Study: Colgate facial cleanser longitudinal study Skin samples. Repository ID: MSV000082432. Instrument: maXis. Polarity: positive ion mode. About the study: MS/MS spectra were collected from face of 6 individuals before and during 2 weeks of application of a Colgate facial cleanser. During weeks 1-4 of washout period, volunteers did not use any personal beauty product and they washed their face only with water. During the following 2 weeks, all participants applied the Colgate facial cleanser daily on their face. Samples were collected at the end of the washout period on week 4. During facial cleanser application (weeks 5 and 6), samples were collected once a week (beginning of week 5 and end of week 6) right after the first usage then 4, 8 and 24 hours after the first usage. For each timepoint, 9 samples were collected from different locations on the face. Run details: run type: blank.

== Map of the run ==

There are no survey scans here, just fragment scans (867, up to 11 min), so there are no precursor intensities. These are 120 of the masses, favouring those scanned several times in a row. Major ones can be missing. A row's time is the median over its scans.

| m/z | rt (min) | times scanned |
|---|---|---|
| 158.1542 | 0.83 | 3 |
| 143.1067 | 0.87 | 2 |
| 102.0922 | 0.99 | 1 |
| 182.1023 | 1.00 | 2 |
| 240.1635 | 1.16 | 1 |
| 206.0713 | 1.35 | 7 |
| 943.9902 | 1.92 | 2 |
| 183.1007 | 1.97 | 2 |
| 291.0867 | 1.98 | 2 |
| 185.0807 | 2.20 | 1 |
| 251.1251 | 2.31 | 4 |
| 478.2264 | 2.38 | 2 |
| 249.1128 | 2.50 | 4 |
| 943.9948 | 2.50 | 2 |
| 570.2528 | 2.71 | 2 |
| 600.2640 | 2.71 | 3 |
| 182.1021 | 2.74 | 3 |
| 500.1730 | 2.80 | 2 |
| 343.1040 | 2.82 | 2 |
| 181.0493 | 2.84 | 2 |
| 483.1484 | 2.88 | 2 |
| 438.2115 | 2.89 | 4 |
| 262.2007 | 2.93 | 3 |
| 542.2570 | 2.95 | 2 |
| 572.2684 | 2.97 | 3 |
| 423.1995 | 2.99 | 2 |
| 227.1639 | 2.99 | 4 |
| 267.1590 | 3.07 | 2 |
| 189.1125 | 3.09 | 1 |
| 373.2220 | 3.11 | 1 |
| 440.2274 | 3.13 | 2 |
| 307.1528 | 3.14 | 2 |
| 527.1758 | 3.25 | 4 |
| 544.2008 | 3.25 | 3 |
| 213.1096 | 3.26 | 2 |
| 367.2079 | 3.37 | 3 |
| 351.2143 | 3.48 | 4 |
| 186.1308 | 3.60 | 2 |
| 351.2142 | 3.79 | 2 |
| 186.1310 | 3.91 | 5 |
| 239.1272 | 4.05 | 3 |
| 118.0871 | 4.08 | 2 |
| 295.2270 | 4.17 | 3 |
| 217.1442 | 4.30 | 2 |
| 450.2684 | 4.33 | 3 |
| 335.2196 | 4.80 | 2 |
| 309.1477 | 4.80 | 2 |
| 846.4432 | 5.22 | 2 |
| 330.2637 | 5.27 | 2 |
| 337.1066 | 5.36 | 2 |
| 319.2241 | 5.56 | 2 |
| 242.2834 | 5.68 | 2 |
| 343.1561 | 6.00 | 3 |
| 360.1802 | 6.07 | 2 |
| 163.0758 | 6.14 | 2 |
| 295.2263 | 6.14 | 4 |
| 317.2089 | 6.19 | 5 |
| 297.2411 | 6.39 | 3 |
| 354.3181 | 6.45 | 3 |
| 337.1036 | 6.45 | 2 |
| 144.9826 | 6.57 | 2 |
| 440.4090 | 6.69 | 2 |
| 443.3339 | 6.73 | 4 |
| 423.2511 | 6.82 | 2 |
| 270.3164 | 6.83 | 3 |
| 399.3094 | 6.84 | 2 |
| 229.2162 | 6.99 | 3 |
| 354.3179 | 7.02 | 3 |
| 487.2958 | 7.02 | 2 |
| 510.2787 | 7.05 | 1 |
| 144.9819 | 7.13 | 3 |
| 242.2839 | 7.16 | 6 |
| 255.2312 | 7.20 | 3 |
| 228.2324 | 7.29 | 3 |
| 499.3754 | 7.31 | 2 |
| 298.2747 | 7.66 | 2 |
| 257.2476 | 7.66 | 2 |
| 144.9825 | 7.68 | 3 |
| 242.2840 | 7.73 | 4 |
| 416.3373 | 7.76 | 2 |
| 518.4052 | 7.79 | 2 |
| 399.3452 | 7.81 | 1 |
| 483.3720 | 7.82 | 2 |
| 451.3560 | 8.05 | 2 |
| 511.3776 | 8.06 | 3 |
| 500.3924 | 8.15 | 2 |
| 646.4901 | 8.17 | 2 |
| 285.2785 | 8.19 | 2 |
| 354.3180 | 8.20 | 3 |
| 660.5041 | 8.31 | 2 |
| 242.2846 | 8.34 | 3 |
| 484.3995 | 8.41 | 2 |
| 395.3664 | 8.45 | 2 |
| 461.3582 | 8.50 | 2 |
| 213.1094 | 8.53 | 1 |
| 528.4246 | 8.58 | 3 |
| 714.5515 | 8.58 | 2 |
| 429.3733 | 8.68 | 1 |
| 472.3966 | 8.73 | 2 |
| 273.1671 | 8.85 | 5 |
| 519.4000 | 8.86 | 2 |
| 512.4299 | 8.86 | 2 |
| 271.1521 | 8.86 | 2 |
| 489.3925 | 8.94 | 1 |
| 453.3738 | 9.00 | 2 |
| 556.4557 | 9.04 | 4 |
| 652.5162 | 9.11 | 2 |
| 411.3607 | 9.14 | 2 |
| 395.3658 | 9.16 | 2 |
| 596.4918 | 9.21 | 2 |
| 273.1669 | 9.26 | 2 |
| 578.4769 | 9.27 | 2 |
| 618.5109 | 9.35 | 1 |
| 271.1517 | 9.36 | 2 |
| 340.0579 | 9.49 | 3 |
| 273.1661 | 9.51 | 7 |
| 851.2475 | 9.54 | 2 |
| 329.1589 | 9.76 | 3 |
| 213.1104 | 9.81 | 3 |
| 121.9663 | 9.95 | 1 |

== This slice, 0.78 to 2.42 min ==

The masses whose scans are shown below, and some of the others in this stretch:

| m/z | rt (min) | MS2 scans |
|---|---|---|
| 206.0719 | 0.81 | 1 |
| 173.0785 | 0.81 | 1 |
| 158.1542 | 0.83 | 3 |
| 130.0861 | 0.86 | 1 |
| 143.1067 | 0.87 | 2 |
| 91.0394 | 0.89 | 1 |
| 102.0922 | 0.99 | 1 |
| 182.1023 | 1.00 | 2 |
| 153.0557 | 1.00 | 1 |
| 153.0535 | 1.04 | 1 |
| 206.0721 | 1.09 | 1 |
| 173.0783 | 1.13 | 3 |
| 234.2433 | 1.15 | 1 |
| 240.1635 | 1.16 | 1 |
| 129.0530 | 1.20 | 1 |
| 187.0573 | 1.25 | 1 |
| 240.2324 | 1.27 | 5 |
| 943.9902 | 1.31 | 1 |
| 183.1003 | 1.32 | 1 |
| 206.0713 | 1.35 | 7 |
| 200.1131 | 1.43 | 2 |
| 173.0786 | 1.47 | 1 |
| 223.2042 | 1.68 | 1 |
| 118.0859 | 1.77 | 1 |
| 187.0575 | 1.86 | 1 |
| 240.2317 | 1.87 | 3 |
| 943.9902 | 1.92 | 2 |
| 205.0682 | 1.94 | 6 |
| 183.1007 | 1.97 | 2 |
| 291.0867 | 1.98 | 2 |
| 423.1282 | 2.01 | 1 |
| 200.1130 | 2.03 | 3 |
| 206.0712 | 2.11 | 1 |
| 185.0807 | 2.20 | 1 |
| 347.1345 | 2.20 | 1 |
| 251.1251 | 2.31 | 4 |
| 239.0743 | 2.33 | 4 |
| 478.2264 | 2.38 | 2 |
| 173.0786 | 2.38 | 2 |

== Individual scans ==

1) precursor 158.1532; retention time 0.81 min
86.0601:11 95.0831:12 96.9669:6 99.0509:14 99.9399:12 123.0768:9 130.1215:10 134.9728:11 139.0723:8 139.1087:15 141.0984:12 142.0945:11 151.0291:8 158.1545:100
Tentative composition C9H20NO+. This scan alone may not settle the call.

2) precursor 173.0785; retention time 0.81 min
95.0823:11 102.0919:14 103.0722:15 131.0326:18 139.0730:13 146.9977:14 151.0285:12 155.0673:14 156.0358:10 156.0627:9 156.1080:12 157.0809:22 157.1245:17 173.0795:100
Mass differences fit H2O to 155.0673, C3H6 to 131.0326. No confident formula. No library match.

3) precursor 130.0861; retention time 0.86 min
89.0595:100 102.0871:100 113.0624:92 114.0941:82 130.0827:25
Ion formula C6H12NO2+; adduct and structure open.

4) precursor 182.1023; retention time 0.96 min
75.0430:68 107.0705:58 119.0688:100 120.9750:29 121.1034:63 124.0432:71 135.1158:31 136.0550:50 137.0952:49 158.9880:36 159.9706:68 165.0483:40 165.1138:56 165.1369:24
Tentative composition C6H16NO5+. This ion alone may not settle the call.

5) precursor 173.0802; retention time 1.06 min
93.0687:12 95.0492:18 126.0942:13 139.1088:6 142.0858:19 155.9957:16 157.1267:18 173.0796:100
Tentative composition C8H13O4+.

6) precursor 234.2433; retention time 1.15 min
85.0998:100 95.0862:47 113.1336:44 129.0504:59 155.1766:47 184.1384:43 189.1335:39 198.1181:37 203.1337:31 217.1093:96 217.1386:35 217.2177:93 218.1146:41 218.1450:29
Mass differences fit NH3 to 217.2177. No confident formula. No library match.

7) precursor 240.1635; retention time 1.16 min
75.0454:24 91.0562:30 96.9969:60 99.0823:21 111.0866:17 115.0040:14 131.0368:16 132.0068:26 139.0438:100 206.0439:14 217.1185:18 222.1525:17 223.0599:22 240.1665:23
Mass differences fit H2O to 222.1525. No confident formula. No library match.

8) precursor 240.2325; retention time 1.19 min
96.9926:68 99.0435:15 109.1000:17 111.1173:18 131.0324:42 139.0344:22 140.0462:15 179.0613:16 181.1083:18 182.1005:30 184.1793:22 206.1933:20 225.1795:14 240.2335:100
Tentative composition C15H30NO+. This scan alone may not settle the call. Much of the strong signal is not assigned to this ion.

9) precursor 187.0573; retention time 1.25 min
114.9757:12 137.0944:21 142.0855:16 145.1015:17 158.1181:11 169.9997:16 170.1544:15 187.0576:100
Tentative composition C6H12NaO5+. This ion alone may not settle the call.

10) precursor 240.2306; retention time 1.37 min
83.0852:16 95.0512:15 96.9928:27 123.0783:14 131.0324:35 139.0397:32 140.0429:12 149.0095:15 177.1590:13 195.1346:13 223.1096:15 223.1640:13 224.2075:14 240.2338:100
Tentative composition C15H30NO+. This scan alone may not settle the call. Much of the strong signal is not assigned to this ion.

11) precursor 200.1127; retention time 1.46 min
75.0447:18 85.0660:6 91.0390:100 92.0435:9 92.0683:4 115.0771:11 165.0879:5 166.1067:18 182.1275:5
C6H18NO6+; most likely C6H14O6 as [M+NH4]+. No structure assigned. This scan alone may not settle the call. (p = 0.87).
Structure candidates for C6H14O6 [M+NH4]+, most likely first:
2-hydroperoxy-2-(2-hydroperoxypropan-2-ylperoxy)propane, CC(C)(OO)OOC(C)(C)OO: 13%
1-hydroperoxy-1-(1-hydroperoxypropylperoxy)propane, CCC(OO)OOC(CC)OO: 6%
dimethoxymethylperoxy(dimethoxy)methane, COC(OC)OOC(OC)OC: 5%
other: 76%
Fragment ions:
75.0447 = C3H7O2+
85.0660 = C5H9O+
91.0390 = C3H7O3+

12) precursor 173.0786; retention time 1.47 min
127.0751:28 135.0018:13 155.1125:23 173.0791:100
Tentative composition C6H14NaO4+. This scan alone may not settle the call.

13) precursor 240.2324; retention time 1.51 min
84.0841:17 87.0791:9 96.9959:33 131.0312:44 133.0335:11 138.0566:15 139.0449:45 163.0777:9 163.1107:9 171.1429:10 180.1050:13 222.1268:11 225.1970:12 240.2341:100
Tentative composition C15H30NO+. This scan alone may not settle the call. Much of the strong signal is not assigned to this ion.

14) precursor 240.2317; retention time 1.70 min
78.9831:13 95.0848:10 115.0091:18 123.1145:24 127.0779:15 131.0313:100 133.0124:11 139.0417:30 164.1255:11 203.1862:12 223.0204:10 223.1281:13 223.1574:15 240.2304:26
Tentative composition C15H30NO+. This scan alone may not settle the call. Much of the strong signal is not assigned to this ion.

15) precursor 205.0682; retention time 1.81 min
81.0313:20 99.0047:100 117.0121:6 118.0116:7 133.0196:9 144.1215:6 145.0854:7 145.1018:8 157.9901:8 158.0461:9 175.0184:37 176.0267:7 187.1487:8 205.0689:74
Tentative composition C6H14NaO6+. This scan alone may not settle the call. (p = 0.80).
Fragment ions:
81.0313 = C3H6NaO+
99.0047 = C2H4NaO3+
205.0689 = C6H14NaO6+ precursor

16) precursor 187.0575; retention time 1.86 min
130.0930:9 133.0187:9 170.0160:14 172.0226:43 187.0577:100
Tentative composition C6H12NaO5+. This ion alone may not settle the call.

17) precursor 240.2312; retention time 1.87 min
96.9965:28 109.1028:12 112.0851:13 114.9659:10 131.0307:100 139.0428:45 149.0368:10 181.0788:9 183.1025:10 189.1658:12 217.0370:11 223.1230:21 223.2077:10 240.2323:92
Tentative composition C15H30NO+. This scan alone may not settle the call. Much of the strong signal is not assigned to this ion.

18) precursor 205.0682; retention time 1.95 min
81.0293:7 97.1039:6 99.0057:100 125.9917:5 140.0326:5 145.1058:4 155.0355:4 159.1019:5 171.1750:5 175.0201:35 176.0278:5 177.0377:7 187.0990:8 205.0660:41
Tentative composition C6H14NaO6+. This ion alone may not settle the call. (p = 0.69).
Fragment ions:
99.0057 = C2H4NaO3+
175.0201 = C4H8NaO6+ loss of C2H6
177.0377 = C4H10NaO6+ loss of C2H4
205.0660 = C6H14NaO6+ precursor

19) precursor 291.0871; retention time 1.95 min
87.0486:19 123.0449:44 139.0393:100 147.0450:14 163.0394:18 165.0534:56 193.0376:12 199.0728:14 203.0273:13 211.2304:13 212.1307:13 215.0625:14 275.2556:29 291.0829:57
By mass alone: 123.0449 C7H7O2+. No confident formula. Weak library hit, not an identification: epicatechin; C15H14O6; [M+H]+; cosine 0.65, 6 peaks.

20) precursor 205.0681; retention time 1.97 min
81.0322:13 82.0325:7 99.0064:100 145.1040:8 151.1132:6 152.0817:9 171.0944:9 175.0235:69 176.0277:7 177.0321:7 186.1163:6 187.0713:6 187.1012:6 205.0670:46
C6H14NaO6+; most likely C6H14O6 as [M+Na]+. No structure assigned. This ion alone may not settle the call. (p = 0.86)

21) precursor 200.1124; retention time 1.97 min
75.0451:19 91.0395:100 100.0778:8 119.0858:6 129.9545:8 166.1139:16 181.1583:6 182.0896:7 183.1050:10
Tentative composition C6H18NO6+. This scan alone may not settle the call. (p = 0.73).
Fragment ions:
75.0451 = C3H7O2+
91.0395 = C3H7O3+

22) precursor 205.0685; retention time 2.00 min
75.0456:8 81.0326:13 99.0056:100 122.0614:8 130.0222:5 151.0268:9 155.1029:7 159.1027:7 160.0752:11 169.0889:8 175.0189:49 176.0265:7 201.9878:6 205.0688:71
C6H14NaO6+; most likely C6H14O6 as [M+Na]+. No structure assigned. This ion alone may not settle the call. (p = 0.83).
Fragment ions:
81.0326 = C5H5O+
99.0056 = C2H4NaO3+
205.0688 = C6H14NaO6+ precursor

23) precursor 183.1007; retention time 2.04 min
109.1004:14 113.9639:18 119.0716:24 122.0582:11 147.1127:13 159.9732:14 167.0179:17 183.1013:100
Tentative composition C10H15O3+. This scan alone may not settle the call.

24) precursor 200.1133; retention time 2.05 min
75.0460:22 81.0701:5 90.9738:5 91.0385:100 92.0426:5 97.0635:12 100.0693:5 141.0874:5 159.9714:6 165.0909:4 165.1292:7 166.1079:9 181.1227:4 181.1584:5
C6H18NO6+; most likely C6H14O6 as [M+NH4]+. No structure assigned. This scan alone may not settle the call. (p = 0.89).
Fragment ions:
91.0385 = C3H7O3+

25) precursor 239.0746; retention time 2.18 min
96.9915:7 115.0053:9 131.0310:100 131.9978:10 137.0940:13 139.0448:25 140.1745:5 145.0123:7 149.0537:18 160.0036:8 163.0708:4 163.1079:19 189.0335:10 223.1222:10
Tentative composition C10H9F2N4O+. This scan alone may not settle the call. (p = 0.67).
Fragment ions:
131.0310 = C6H5F2O+

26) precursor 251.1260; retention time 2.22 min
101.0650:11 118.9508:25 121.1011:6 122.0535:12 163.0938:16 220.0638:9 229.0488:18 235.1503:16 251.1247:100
Tentative composition C12H20NaO4+. This scan alone may not settle the call.

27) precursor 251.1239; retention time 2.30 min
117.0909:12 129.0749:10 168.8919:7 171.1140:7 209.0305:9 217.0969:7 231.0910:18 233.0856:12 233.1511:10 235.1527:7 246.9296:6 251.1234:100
Tentative composition C12H20NaO4+. This scan alone may not settle the call.

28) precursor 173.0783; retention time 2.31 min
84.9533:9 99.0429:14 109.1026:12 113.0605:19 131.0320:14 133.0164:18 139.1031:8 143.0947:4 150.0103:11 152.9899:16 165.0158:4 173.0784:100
Mass differences fit C3H6 to 131.0320. No confident formula. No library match.

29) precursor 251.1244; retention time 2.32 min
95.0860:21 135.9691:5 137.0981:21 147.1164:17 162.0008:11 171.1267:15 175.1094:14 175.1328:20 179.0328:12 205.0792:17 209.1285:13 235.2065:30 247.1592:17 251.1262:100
Tentative composition C12H20NaO4+. This scan alone may not settle the call.

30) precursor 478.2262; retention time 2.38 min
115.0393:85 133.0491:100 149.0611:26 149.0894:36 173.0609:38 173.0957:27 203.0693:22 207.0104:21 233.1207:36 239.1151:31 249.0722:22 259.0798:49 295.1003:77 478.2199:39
Tentative composition C21H36NO11+. (p = 0.58).
Fragment ions:
115.0393 = C5H7O3+
133.0491 = C5H9O4+
173.0957 = C12H13O+
203.0693 = C12H11O3+
259.0798 = C11H15O7+
295.1003 = C11H19O9+

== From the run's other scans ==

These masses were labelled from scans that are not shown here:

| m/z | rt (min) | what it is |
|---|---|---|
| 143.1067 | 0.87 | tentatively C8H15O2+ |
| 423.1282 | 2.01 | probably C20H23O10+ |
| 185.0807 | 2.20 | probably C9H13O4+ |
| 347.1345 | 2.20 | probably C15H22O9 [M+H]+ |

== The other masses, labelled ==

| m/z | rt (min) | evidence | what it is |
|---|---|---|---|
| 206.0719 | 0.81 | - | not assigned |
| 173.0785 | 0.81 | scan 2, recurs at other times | not assigned (perhaps background, or a peak's tail) |
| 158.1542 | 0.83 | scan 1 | tentatively C9H20NO+ |
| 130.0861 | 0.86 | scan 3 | probably C6H12NO2+ |
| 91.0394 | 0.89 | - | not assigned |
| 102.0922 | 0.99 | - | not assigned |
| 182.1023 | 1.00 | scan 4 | tentatively C6H16NO5+ |
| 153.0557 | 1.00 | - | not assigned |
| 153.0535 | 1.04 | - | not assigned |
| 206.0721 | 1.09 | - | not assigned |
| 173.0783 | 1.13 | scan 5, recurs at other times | tentatively C8H13O4+ (perhaps background, or a peak's tail) |
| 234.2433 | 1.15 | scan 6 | not assigned |
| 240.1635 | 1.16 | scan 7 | not assigned |
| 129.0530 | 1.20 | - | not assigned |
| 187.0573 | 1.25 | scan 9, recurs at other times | tentatively C6H12NaO5+ (perhaps background, or a peak's tail) |
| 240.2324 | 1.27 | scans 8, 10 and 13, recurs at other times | tentatively C15H30NO+ (the spectrum may be mixed) (perhaps background, or a peak's tail) |
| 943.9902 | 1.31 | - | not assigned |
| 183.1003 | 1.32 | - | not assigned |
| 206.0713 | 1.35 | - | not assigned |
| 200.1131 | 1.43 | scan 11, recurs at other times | probably C6H14O6 [M+NH4]+ (perhaps background, or a peak's tail) |
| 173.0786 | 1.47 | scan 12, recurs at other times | tentatively C6H14NaO4+ (perhaps background, or a peak's tail) |
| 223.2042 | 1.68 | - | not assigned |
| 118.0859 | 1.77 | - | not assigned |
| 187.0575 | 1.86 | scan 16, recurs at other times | tentatively C6H12NaO5+ (perhaps background, or a peak's tail) |
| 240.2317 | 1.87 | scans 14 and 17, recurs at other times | tentatively C15H30NO+ (the spectrum may be mixed) (perhaps background, or a peak's tail) |
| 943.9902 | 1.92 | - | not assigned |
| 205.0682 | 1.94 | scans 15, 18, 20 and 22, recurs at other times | probably C6H14O6 [M+Na]+ (perhaps background, or a peak's tail) |
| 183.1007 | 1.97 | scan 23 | tentatively C10H15O3+ |
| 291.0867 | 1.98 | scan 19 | not assigned |
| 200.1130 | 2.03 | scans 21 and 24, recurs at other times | probably C6H14O6 [M+NH4]+ (perhaps background, or a peak's tail) |
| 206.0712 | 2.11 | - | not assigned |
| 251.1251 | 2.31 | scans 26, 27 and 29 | tentatively C12H20NaO4+ |
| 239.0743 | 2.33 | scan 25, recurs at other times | tentatively C10H9F2N4O+ (perhaps background, or a peak's tail) |
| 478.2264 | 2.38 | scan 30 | tentatively C21H36NO11+ |
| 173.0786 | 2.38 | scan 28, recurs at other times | not assigned (perhaps background, or a peak's tail) |